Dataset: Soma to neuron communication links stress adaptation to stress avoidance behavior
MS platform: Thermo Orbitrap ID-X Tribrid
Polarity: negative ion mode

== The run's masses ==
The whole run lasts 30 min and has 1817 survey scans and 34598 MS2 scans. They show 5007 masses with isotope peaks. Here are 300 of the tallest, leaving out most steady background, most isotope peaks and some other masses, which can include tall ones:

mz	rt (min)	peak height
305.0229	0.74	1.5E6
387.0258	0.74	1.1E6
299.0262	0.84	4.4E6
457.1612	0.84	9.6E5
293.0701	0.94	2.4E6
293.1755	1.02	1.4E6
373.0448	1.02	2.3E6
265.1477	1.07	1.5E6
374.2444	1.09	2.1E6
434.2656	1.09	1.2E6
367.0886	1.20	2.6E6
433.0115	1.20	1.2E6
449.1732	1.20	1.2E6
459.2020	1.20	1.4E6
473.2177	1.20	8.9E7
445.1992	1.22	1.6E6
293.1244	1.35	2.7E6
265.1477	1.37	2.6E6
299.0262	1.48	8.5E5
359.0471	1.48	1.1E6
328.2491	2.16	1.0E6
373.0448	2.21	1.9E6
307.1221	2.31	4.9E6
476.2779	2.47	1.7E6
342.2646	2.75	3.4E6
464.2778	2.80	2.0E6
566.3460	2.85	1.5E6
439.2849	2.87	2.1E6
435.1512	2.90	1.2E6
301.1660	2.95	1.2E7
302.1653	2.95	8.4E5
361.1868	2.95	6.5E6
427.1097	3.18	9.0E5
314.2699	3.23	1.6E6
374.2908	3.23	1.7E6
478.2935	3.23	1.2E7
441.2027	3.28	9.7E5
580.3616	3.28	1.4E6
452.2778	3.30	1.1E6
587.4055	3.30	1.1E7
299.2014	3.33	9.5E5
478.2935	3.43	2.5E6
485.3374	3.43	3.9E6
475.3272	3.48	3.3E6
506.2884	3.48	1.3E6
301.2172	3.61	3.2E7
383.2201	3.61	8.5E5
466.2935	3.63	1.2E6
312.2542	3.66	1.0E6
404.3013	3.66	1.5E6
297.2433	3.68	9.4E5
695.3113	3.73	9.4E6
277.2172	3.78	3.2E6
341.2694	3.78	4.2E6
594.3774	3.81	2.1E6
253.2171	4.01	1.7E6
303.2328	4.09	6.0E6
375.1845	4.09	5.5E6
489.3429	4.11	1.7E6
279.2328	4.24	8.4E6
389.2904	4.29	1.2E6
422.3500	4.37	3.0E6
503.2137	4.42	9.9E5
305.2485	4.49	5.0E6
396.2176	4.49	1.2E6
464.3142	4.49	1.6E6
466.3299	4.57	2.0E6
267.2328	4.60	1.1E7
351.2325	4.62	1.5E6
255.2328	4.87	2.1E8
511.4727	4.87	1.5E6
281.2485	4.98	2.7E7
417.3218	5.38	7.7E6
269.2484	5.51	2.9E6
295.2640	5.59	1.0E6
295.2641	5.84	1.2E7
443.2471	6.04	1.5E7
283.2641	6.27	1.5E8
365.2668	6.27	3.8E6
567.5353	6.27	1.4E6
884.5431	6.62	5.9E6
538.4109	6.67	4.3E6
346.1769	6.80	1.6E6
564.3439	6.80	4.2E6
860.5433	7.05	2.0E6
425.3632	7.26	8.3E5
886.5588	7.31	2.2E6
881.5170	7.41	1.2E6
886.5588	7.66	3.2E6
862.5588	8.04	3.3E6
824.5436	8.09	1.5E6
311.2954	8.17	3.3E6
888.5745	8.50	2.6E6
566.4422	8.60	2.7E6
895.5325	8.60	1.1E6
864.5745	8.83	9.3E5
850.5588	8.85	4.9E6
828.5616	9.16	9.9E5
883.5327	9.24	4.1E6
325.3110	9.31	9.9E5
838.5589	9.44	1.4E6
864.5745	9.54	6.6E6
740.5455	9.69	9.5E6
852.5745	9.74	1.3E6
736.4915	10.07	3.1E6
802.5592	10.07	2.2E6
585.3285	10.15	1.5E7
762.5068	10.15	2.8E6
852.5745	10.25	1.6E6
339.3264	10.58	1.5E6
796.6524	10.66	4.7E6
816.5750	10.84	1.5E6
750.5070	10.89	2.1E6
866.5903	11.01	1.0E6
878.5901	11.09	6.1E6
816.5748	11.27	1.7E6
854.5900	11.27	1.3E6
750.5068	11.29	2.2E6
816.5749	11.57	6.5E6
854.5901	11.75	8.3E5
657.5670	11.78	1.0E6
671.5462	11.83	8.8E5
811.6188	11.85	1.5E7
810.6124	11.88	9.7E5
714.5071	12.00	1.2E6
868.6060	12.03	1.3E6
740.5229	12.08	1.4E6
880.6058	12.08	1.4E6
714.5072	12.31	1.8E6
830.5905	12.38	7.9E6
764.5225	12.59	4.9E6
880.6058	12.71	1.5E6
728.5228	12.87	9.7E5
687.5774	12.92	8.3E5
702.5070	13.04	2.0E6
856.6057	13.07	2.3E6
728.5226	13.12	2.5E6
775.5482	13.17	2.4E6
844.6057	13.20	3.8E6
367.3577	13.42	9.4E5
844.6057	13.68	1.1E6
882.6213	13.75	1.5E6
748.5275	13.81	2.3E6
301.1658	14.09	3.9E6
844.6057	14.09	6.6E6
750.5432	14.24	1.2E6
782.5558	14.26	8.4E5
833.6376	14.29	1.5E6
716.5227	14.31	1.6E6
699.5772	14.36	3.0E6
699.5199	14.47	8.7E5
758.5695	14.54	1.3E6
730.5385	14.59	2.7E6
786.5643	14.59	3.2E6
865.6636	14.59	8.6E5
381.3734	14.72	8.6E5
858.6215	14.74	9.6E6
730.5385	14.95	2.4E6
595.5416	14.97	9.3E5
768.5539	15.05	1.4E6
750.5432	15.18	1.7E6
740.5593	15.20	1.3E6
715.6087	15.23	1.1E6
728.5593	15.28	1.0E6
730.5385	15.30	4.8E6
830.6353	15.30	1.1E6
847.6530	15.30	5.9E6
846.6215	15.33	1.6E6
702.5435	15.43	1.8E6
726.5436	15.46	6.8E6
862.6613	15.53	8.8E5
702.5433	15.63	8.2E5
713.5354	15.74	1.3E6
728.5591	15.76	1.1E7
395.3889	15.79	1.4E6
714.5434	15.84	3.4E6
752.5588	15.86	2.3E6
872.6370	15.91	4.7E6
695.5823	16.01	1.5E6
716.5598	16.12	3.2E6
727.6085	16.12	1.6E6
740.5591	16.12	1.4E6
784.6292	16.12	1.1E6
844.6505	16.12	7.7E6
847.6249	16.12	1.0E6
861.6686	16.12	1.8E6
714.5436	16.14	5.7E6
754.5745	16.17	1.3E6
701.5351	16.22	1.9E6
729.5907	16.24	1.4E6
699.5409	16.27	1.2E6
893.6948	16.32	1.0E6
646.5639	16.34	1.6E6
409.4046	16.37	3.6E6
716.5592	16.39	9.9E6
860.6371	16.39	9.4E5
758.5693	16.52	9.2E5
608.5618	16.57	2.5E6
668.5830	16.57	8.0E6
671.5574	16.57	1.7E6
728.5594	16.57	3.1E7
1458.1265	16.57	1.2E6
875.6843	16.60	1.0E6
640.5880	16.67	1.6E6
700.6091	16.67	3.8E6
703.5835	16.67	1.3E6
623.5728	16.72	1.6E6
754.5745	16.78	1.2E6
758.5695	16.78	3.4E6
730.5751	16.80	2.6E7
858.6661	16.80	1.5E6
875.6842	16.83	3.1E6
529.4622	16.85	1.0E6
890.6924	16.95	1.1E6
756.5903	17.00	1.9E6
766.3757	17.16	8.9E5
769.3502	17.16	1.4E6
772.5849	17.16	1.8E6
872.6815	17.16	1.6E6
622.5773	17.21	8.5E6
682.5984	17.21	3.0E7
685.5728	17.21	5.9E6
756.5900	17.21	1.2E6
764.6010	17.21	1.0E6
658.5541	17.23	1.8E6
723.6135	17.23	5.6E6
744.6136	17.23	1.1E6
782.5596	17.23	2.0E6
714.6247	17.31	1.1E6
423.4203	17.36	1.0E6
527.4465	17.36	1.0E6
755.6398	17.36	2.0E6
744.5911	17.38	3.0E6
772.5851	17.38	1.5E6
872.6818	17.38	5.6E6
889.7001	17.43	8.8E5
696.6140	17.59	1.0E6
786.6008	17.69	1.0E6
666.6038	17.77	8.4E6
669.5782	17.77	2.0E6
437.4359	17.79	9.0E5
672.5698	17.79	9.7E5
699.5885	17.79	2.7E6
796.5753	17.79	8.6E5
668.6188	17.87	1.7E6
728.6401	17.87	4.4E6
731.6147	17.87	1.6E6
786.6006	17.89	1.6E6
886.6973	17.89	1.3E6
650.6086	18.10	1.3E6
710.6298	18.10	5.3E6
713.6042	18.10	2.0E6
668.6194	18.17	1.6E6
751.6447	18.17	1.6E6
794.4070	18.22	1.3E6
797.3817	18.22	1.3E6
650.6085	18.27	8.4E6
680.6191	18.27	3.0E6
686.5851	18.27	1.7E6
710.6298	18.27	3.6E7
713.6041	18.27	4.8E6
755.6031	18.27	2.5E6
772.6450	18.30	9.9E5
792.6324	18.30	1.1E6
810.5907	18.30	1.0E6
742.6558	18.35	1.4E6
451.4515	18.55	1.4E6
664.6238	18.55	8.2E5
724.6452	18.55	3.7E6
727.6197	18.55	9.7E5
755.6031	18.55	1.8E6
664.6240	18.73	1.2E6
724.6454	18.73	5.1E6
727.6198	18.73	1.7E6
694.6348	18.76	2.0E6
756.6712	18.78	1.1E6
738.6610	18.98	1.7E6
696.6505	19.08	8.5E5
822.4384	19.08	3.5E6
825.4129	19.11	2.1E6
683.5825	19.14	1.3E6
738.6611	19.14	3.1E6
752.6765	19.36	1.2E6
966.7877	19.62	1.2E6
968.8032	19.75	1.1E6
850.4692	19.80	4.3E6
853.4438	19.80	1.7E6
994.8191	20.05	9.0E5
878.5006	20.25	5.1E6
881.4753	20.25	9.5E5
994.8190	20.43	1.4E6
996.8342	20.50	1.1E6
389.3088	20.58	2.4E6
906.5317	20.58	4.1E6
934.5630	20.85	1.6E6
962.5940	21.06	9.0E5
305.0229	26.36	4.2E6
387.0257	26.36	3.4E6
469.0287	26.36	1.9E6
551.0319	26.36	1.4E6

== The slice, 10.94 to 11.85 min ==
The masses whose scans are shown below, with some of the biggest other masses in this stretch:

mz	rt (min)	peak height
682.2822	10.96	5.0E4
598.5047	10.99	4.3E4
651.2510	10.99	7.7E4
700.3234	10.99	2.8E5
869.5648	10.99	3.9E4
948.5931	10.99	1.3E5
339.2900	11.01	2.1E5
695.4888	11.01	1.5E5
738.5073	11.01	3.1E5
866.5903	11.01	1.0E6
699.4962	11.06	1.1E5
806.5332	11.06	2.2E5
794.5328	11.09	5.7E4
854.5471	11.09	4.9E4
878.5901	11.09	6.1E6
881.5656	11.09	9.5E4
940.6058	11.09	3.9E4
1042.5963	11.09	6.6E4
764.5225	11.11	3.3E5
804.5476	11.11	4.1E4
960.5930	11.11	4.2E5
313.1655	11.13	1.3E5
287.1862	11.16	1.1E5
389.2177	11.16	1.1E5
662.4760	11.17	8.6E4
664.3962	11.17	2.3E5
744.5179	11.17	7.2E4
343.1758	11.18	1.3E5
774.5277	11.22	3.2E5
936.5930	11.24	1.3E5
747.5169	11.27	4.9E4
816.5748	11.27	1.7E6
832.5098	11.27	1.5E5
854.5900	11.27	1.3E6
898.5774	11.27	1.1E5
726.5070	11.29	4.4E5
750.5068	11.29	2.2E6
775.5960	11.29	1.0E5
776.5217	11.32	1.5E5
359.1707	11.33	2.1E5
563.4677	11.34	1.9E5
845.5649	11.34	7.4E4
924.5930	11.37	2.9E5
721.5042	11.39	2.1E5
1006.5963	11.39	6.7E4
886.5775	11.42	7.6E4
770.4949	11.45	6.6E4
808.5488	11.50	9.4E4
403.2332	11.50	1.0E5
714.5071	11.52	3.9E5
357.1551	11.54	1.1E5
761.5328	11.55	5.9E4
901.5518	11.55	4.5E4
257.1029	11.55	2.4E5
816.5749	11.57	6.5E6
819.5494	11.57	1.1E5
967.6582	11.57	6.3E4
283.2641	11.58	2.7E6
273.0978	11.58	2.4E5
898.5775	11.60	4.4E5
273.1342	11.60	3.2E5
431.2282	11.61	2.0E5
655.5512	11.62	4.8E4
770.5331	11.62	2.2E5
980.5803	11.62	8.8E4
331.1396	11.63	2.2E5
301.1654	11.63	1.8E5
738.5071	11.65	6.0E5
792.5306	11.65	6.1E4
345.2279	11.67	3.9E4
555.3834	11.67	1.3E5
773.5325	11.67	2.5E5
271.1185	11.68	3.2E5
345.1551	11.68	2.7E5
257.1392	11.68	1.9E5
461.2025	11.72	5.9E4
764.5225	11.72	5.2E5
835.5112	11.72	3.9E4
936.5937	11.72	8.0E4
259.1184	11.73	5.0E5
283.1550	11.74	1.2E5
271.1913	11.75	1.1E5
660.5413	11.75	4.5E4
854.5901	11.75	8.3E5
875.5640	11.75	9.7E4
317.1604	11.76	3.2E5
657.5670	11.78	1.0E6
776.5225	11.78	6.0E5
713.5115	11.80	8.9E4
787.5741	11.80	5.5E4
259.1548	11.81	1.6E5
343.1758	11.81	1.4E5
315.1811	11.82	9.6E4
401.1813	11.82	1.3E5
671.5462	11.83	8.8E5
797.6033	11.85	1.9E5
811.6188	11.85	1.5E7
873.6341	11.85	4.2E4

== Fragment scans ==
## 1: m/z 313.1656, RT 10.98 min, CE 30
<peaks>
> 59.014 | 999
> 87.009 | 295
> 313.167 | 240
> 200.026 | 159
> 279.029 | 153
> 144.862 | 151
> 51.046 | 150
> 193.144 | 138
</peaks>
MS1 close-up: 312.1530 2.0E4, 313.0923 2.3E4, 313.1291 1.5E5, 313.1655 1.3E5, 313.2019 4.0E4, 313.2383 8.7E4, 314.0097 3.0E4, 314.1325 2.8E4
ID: Best ion formula, uncertain: C16H25O6-. This scan alone may not settle the call. The spectrum may be mixed.

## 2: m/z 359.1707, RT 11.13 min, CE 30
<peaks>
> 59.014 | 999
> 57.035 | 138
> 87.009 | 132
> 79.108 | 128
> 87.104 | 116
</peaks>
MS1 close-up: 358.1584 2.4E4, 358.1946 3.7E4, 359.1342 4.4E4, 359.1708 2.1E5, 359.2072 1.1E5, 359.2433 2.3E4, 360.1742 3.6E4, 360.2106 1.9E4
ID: Fragment formulas: 87.009 C3H3O3-, 59.014 C2H3O2-, 57.035 C3H5O-. Best ion formula, uncertain: C17H27O8-.

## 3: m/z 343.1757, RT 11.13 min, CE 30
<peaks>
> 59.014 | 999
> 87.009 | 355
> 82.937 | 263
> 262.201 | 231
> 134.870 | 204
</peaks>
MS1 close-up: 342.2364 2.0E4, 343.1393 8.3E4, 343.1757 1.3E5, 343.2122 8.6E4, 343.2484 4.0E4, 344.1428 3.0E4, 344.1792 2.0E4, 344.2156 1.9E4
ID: Fragment formulas: 87.009 C3H3O3-, 59.014 C2H3O2-. Composition C17H27O7-; not identified further.

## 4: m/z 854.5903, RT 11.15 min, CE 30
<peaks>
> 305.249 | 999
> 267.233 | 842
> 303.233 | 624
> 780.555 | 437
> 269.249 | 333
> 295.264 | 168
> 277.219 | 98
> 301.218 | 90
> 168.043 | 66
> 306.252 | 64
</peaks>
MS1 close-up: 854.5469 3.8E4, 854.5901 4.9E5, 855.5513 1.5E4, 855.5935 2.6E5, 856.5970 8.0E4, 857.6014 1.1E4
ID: Assigned product ions: 305.249 C20H33O2-, 267.233 C17H31O2-. Lipid: PC 37:4 (C45H82NO8P, [M+CH3COO]-). Sum composition; the individual chains are not resolved.

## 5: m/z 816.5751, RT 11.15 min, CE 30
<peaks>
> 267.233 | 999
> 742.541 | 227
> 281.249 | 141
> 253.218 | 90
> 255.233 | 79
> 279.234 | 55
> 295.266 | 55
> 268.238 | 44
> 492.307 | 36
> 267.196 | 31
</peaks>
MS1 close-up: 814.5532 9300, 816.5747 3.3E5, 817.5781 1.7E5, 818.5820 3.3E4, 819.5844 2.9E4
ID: Peaks explained: 742.541 C41H77NO8P-, 281.249 C18H33O2-, 267.233 C17H31O2-. The fragments point to phosphatidylcholine: PC 17:1_17:1, C42H80NO8P, [M+CH3COO]-. Chain lengths come from the fragments; sn-positions and double-bond positions are open.

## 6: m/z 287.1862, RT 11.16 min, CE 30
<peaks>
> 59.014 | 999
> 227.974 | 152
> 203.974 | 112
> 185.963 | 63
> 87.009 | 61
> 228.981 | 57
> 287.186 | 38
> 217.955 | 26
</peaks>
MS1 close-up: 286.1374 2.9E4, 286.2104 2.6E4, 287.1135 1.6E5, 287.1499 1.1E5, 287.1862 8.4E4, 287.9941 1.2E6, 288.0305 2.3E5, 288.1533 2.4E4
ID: Composition C15H27O5-; not identified further. Another ion of the same compound would help confirm this.

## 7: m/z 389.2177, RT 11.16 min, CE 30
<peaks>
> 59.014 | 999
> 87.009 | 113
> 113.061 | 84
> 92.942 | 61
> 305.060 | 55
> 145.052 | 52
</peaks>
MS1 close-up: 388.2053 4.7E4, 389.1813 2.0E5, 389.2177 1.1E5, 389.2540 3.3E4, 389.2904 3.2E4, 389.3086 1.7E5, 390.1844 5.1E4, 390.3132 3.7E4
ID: Fragments: 87.009 C3H3O3-, 59.014 C2H3O2-. Composition C19H33O8-; not identified further.

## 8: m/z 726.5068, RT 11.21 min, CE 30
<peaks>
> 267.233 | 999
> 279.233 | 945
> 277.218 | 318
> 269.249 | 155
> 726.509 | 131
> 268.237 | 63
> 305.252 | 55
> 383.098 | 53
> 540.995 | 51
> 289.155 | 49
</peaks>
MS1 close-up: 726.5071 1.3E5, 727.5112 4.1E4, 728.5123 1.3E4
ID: Peaks explained: 279.233 C18H31O2-, 277.218 C18H29O2-, 269.249 C17H33O2-, 267.233 C17H31O2-. C40H73NO8P-; most likely C40H74NO8P as [M-H]-. No structure assigned.

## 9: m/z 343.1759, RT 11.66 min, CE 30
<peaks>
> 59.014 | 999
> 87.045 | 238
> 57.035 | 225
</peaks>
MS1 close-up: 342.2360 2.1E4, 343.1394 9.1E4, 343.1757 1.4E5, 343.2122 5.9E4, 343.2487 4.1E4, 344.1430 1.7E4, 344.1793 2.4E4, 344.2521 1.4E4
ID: Assigned ions: 87.045 C4H7O2-, 59.014 C2H3O2-, 57.035 C3H5O-. Composition C17H27O7-; not identified further.

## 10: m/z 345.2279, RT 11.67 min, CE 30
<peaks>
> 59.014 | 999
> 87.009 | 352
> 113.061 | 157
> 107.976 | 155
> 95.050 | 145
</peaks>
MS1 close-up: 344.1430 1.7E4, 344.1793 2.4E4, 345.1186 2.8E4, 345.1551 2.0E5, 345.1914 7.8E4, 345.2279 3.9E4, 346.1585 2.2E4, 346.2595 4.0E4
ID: Composition C18H33O6-; not identified further.

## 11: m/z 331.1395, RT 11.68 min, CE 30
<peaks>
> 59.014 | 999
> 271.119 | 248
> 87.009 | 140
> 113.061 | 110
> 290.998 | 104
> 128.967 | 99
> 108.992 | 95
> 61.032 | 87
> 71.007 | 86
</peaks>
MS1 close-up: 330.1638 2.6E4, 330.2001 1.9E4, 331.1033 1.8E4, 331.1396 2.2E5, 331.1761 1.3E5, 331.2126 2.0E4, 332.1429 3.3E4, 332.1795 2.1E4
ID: Assigned product ions: 271.119 C13H19O6-, 113.061 C6H9O2-, 87.009 C3H3O3-, 59.014 C2H3O2-. Composition C15H23O8-; not identified further.

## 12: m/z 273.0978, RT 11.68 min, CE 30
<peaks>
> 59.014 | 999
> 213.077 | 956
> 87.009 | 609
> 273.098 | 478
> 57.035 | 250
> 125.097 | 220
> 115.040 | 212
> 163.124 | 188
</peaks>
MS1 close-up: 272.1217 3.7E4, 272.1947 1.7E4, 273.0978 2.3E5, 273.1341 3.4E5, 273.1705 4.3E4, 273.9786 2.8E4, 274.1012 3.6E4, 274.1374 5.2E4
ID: Assigned ions: 213.077 C10H13O5-, 125.097 C8H13O-, 115.040 C5H7O3-, 87.009 C3H3O3-, 59.014 C2H3O2-, 57.035 C3H5O-. Composition C12H17O7-; not identified further.

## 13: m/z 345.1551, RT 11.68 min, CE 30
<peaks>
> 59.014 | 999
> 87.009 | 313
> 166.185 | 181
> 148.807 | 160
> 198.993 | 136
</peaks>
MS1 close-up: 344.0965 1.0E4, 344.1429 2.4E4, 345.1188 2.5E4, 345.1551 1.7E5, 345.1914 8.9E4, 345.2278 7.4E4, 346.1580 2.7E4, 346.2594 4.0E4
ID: Composition C16H25O8-; not identified further.

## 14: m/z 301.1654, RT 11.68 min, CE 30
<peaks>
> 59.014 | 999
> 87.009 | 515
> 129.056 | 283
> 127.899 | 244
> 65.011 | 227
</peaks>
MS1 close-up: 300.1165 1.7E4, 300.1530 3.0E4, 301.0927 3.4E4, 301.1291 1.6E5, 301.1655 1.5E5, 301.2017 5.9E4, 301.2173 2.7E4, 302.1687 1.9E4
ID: Assigned ions: 129.056 C6H9O3-, 87.009 C3H3O3-, 59.014 C2H3O2-. Composition C15H25O6-; not identified further.

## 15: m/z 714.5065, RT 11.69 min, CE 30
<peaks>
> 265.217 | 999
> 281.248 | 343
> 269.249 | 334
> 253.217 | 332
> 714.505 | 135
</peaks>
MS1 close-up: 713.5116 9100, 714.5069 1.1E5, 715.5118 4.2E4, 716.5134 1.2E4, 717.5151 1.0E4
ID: Assigned product ions: 281.248 C18H33O2-, 269.249 C17H33O2-, 265.217 C17H29O2-, 253.217 C16H29O2-. C39H73NO8P-; most likely C39H74NO8P as [M-H]-. No structure assigned.

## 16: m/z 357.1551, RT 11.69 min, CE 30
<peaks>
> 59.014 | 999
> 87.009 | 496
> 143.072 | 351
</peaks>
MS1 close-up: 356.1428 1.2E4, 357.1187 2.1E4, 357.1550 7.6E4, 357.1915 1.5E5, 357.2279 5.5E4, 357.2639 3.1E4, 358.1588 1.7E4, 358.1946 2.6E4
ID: Peaks explained: 87.009 C3H3O3-, 59.014 C2H3O2-. Composition C17H25O8-; not identified further.

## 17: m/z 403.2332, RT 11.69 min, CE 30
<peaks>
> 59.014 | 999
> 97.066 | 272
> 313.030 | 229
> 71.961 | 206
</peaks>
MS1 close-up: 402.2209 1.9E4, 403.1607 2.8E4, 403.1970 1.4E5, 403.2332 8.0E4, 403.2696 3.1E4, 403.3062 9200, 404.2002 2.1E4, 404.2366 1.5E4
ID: Assigned ions: 97.066 C6H9O-, 59.014 C2H3O2-. Composition C20H35O8-; not identified further.

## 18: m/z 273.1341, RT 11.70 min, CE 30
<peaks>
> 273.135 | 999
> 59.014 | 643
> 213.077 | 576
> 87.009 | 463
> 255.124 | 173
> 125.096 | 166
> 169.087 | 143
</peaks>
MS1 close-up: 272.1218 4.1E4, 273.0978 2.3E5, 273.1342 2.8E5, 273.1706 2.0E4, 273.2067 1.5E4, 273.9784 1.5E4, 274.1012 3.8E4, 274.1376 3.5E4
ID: Fragment formulas: 255.124 C13H19O5-, 213.077 C10H13O5-, 169.087 C9H13O3-, 87.009 C3H3O3-, 59.014 C2H3O2-. Composition C13H21O6-; not identified further.

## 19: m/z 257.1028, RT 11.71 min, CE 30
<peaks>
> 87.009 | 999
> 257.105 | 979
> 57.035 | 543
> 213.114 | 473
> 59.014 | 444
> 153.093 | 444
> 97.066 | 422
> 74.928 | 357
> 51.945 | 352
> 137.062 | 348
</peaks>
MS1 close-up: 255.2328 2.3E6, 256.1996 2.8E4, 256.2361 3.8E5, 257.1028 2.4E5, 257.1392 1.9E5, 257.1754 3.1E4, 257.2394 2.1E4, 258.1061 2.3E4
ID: Fragments: 213.114 C11H17O4-, 153.093 C9H13O2-, 97.066 C6H9O-, 87.009 C3H3O3-, 59.014 C2H3O2-, 57.035 C3H5O-. Composition C12H17O6-; not identified further.

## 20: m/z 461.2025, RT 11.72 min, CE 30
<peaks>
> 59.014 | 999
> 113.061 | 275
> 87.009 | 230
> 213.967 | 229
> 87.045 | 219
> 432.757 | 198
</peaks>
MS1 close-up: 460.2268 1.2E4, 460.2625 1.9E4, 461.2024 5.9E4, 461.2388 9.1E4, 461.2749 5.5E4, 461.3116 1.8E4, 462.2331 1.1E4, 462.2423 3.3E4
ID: Composition C21H33O11-; not identified further.

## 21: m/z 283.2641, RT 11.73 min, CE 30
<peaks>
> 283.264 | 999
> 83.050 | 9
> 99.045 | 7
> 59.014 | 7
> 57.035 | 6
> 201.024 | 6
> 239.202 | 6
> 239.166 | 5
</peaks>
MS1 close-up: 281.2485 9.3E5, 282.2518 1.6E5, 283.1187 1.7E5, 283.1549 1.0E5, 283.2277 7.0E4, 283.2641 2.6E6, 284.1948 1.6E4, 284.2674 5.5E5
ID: Peaks explained: 99.045 C5H7O2-, 83.050 C5H7O-, 59.014 C2H3O2-. Composition C18H35O2-; not identified further. Likely class: Fatty Acyls. May be an in-source fragment.

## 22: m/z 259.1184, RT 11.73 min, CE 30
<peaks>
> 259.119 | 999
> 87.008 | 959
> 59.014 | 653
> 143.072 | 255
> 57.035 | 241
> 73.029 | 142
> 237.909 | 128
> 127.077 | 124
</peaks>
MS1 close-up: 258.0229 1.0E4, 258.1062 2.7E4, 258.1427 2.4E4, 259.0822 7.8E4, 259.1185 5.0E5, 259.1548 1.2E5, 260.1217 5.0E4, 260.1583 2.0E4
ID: Assigned ions: 143.072 C7H11O3-, 87.008 C3H3O3-, 59.014 C2H3O2-, 57.035 C3H5O-. Composition C12H19O6-; not identified further.

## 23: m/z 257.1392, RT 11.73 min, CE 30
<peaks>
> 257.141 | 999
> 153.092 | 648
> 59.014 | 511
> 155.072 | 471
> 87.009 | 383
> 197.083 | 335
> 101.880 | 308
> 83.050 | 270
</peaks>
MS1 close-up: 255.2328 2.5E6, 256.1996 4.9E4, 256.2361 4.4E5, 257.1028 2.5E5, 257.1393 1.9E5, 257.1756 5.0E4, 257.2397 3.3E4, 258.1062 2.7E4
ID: Peaks explained: 153.092 C9H13O2-, 87.009 C3H3O3-, 59.014 C2H3O2-. Composition C13H21O5-; not identified further.

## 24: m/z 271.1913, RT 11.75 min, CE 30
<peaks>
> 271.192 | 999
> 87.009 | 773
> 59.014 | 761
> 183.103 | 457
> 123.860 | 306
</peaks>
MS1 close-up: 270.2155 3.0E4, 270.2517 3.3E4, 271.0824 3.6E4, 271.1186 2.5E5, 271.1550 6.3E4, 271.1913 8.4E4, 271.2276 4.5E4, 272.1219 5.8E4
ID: Fragment formulas: 183.103 C10H15O3-, 87.009 C3H3O3-, 59.014 C2H3O2-. Composition C15H27O4-; not identified further.

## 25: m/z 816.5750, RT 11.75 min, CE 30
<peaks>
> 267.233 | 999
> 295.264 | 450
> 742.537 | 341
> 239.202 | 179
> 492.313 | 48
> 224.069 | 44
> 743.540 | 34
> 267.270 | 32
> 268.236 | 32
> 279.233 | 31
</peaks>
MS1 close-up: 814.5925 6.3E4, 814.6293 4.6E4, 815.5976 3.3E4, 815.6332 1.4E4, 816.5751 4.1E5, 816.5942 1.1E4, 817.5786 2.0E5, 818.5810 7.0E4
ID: Assigned product ions: 295.264 C19H35O2-, 267.233 C17H31O2-. [M+CH3COO]- of PC 17:1_17:1, C42H80NO8P (rule-based lipid annotation). Chain lengths come from the fragments; sn-positions and double-bond positions are open.

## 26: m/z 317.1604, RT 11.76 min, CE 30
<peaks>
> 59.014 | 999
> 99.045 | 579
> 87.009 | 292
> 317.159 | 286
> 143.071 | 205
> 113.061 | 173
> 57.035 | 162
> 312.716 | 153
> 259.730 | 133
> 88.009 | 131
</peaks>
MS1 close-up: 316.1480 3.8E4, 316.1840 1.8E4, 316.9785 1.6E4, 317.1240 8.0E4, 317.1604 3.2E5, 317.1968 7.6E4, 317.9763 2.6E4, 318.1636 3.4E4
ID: Assigned product ions: 99.045 C5H7O2-, 59.014 C2H3O2-. Composition C15H25O7-; not identified further.

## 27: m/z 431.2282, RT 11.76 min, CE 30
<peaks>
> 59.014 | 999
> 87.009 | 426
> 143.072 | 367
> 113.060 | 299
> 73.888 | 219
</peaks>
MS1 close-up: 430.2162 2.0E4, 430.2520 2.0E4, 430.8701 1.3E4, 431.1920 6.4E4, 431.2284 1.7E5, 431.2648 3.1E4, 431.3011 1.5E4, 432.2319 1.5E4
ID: Fragments: 87.009 C3H3O3-, 59.014 C2H3O2-. Composition C21H35O9-; not identified further.

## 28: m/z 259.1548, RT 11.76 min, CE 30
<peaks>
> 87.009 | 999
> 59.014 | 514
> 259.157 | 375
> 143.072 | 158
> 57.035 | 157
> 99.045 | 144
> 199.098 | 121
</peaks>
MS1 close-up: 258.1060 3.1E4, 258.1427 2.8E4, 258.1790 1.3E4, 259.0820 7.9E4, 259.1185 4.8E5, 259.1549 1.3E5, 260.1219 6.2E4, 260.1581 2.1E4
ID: Fragments: 143.072 C7H11O3-, 87.009 C3H3O3-, 59.014 C2H3O2-, 57.035 C3H5O-. Composition C13H23O5-; not identified further.

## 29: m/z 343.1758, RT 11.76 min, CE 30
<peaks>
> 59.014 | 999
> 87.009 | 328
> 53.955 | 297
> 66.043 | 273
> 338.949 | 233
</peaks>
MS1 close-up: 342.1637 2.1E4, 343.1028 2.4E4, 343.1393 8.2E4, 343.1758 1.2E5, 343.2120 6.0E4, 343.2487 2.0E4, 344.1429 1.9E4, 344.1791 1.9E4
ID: Fragment formulas: 87.009 C3H3O3-, 59.014 C2H3O2-. Composition C17H27O7-; not identified further.

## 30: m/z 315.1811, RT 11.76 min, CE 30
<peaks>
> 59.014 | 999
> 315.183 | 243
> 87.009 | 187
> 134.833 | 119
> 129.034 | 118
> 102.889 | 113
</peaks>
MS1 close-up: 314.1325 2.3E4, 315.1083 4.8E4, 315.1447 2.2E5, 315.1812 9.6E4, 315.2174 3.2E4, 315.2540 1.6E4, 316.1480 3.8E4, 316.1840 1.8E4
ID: Assigned product ions: 129.034 C9H5O-, 87.009 C3H3O3-, 59.014 C2H3O2-. Composition C16H27O6-; not identified further.

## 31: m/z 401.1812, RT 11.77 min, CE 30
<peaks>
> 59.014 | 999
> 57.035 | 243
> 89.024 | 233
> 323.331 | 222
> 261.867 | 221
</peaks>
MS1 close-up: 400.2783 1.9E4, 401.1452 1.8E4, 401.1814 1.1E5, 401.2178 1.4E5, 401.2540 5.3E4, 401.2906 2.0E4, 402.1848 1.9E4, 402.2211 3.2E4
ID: Peaks explained: 89.024 C3H5O3-, 59.014 C2H3O2-, 57.035 C3H5O-. Composition C19H29O9-; not identified further.

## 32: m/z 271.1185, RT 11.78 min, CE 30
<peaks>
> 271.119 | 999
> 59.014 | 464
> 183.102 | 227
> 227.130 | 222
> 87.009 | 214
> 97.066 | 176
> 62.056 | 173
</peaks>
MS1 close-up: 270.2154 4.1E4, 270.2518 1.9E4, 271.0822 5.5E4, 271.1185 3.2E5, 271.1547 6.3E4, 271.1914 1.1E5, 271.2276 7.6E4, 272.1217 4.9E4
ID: Assigned ions: 183.102 C10H15O3-, 59.014 C2H3O2-. Composition C13H19O6-; not identified further.

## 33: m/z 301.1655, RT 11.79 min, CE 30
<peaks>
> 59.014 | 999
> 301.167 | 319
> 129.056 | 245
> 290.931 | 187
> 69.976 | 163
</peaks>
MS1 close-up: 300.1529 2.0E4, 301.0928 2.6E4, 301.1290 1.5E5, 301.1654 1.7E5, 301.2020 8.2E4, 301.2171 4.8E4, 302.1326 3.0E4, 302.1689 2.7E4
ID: Peaks explained: 129.056 C6H9O3-, 59.014 C2H3O2-. Composition C15H25O6-; not identified further.

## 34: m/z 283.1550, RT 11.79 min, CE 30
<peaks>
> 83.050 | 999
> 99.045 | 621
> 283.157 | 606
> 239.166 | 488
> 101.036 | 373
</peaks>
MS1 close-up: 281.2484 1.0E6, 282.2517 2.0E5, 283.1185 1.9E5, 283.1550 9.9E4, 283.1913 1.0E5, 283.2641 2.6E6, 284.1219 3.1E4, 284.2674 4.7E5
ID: Fragment formulas: 99.045 C5H7O2-, 83.050 C5H7O-. Composition C15H23O5-; not identified further.

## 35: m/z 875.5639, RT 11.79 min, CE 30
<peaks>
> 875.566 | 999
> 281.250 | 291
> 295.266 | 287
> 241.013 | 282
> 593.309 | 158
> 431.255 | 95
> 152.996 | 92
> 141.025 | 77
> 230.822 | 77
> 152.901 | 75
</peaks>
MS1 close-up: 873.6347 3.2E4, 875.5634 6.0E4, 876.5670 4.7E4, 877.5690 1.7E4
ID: Fragments: 593.309 C28H50O11P-, 241.013 C6H10O8P-, 152.996 C3H6O5P-. The fragments point to phosphatidylinositol: PI 18:1_19:1, C46H85O13P, [M-H]-. Double-bond positions are not determined.

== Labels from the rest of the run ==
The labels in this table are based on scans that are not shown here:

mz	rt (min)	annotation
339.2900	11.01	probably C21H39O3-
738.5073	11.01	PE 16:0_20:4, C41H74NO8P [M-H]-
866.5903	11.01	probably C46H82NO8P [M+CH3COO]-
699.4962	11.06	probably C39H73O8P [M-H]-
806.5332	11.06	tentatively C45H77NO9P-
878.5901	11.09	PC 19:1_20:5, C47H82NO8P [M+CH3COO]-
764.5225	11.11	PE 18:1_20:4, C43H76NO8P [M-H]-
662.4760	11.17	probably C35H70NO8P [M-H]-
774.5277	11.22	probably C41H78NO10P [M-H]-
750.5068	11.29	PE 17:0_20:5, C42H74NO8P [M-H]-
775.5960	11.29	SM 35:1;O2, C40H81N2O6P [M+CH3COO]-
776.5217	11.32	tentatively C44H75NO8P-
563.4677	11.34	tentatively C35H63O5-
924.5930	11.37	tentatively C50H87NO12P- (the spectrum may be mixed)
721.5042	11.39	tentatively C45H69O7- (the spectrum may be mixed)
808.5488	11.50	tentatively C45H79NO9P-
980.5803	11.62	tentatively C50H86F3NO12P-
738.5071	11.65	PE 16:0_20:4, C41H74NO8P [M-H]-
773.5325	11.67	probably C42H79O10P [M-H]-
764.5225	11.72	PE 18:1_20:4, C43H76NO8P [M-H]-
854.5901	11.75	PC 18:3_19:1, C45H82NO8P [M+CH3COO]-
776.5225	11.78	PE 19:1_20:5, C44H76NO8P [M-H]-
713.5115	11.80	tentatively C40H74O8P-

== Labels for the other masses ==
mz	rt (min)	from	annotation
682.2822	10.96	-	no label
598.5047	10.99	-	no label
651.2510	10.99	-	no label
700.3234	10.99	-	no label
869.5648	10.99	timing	probably [M+NO3]- of the molecule that gives 866.5903 (C46H82NO8P)
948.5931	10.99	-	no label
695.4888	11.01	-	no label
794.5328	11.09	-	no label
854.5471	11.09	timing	probably [M+Cl]- of the molecule that gives 878.5901 (PC 19:1_20:5)
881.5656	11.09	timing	probably [M+NO3]- of the molecule that gives 878.5901 (PC 19:1_20:5)
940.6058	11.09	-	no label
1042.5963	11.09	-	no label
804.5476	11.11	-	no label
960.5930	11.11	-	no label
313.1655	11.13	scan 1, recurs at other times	tentatively C16H25O6- (the spectrum may be mixed) (perhaps background, or a peak's tail)
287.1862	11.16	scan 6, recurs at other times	probably C15H27O5- (perhaps background, or a peak's tail)
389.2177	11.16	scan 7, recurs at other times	C19H33O8- (perhaps background, or a peak's tail)
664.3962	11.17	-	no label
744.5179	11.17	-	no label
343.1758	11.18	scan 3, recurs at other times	C17H27O7- (perhaps background, or a peak's tail)
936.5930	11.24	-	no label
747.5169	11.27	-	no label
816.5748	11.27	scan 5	PC 17:1_17:1, C42H80NO8P [M+CH3COO]-
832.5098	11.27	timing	probably [M-H+CH3COONa]- of the molecule that gives 750.5068 (PE 17:0_20:5)
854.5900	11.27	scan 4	PC 37:4, C45H82NO8P [M+CH3COO]-
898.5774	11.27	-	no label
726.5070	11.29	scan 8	probably C40H74NO8P [M-H]-
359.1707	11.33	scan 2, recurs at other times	tentatively C17H27O8- (perhaps background, or a peak's tail)
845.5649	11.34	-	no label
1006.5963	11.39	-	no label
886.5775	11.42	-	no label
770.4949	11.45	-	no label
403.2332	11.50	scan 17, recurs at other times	C20H35O8- (perhaps background, or a peak's tail)
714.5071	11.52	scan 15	probably C39H74NO8P [M-H]-
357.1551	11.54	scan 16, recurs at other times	C17H25O8- (perhaps background, or a peak's tail)
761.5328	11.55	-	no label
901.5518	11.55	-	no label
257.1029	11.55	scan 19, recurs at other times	C12H17O6- (perhaps background, or a peak's tail)
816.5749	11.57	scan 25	PC 17:1_17:1, C42H80NO8P [M+CH3COO]-
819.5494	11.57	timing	probably [M+NO3]- of the molecule that gives 816.5749 (PC 17:1_17:1)
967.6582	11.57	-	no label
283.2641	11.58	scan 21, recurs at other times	C18H35O2- (perhaps background, or a peak's tail)
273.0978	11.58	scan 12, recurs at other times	C12H17O7- (perhaps background, or a peak's tail)
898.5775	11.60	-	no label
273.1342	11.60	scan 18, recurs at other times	C13H21O6- (perhaps background, or a peak's tail)
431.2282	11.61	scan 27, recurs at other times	C21H35O9- (perhaps background, or a peak's tail)
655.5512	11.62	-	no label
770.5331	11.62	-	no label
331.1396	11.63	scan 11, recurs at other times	C15H23O8- (perhaps background, or a peak's tail)
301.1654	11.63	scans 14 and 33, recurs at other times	C15H25O6- (perhaps background, or a peak's tail)
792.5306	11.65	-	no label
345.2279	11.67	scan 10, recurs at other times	C18H33O6- (perhaps background, or a peak's tail)
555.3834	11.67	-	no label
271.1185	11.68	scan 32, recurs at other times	C13H19O6- (perhaps background, or a peak's tail)
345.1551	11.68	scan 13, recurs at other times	C16H25O8- (perhaps background, or a peak's tail)
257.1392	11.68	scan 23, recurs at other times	C13H21O5- (perhaps background, or a peak's tail)
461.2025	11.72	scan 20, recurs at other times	C21H33O11- (perhaps background, or a peak's tail)
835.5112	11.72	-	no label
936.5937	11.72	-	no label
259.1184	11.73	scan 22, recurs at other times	C12H19O6- (perhaps background, or a peak's tail)
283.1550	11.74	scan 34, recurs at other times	C15H23O5- (perhaps background, or a peak's tail)
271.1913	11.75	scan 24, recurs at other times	C15H27O4- (perhaps background, or a peak's tail)
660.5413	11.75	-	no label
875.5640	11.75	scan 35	PI 18:1_19:1, C46H85O13P [M-H]-
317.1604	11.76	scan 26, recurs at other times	C15H25O7- (perhaps background, or a peak's tail)
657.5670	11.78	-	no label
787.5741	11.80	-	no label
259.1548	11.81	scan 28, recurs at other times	C13H23O5- (perhaps background, or a peak's tail)
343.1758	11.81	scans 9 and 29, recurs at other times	C17H27O7- (perhaps background, or a peak's tail)
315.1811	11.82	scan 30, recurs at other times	C16H27O6- (perhaps background, or a peak's tail)
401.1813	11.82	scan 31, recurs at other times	C19H29O9- (perhaps background, or a peak's tail)
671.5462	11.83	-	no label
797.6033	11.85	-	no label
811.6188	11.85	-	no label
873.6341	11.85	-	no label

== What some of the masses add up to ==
- At 11.01 min, 2 masses probably come from one molecule, C46H82NO8P: 866.5903 [M+CH3COO]- and 869.5648 [M+NO3]-.
- At 11.09 min, 3 masses probably come from one molecule, PC 19:1_20:5 (C47H82NO8P): 878.5901 [M+CH3COO]-, 854.5471 [M+Cl]- and 881.5656 [M+NO3]-.
- At 11.29 min, 2 masses probably come from one molecule, PE 17:0_20:5 (C42H74NO8P): 750.5068 [M-H]- and 832.5098 [M-H+CH3COONa]-.
- At 11.57 min, 2 masses probably come from one molecule, PC 17:1_17:1 (C42H80NO8P): 816.5749 [M+CH3COO]- and 819.5494 [M+NO3]-.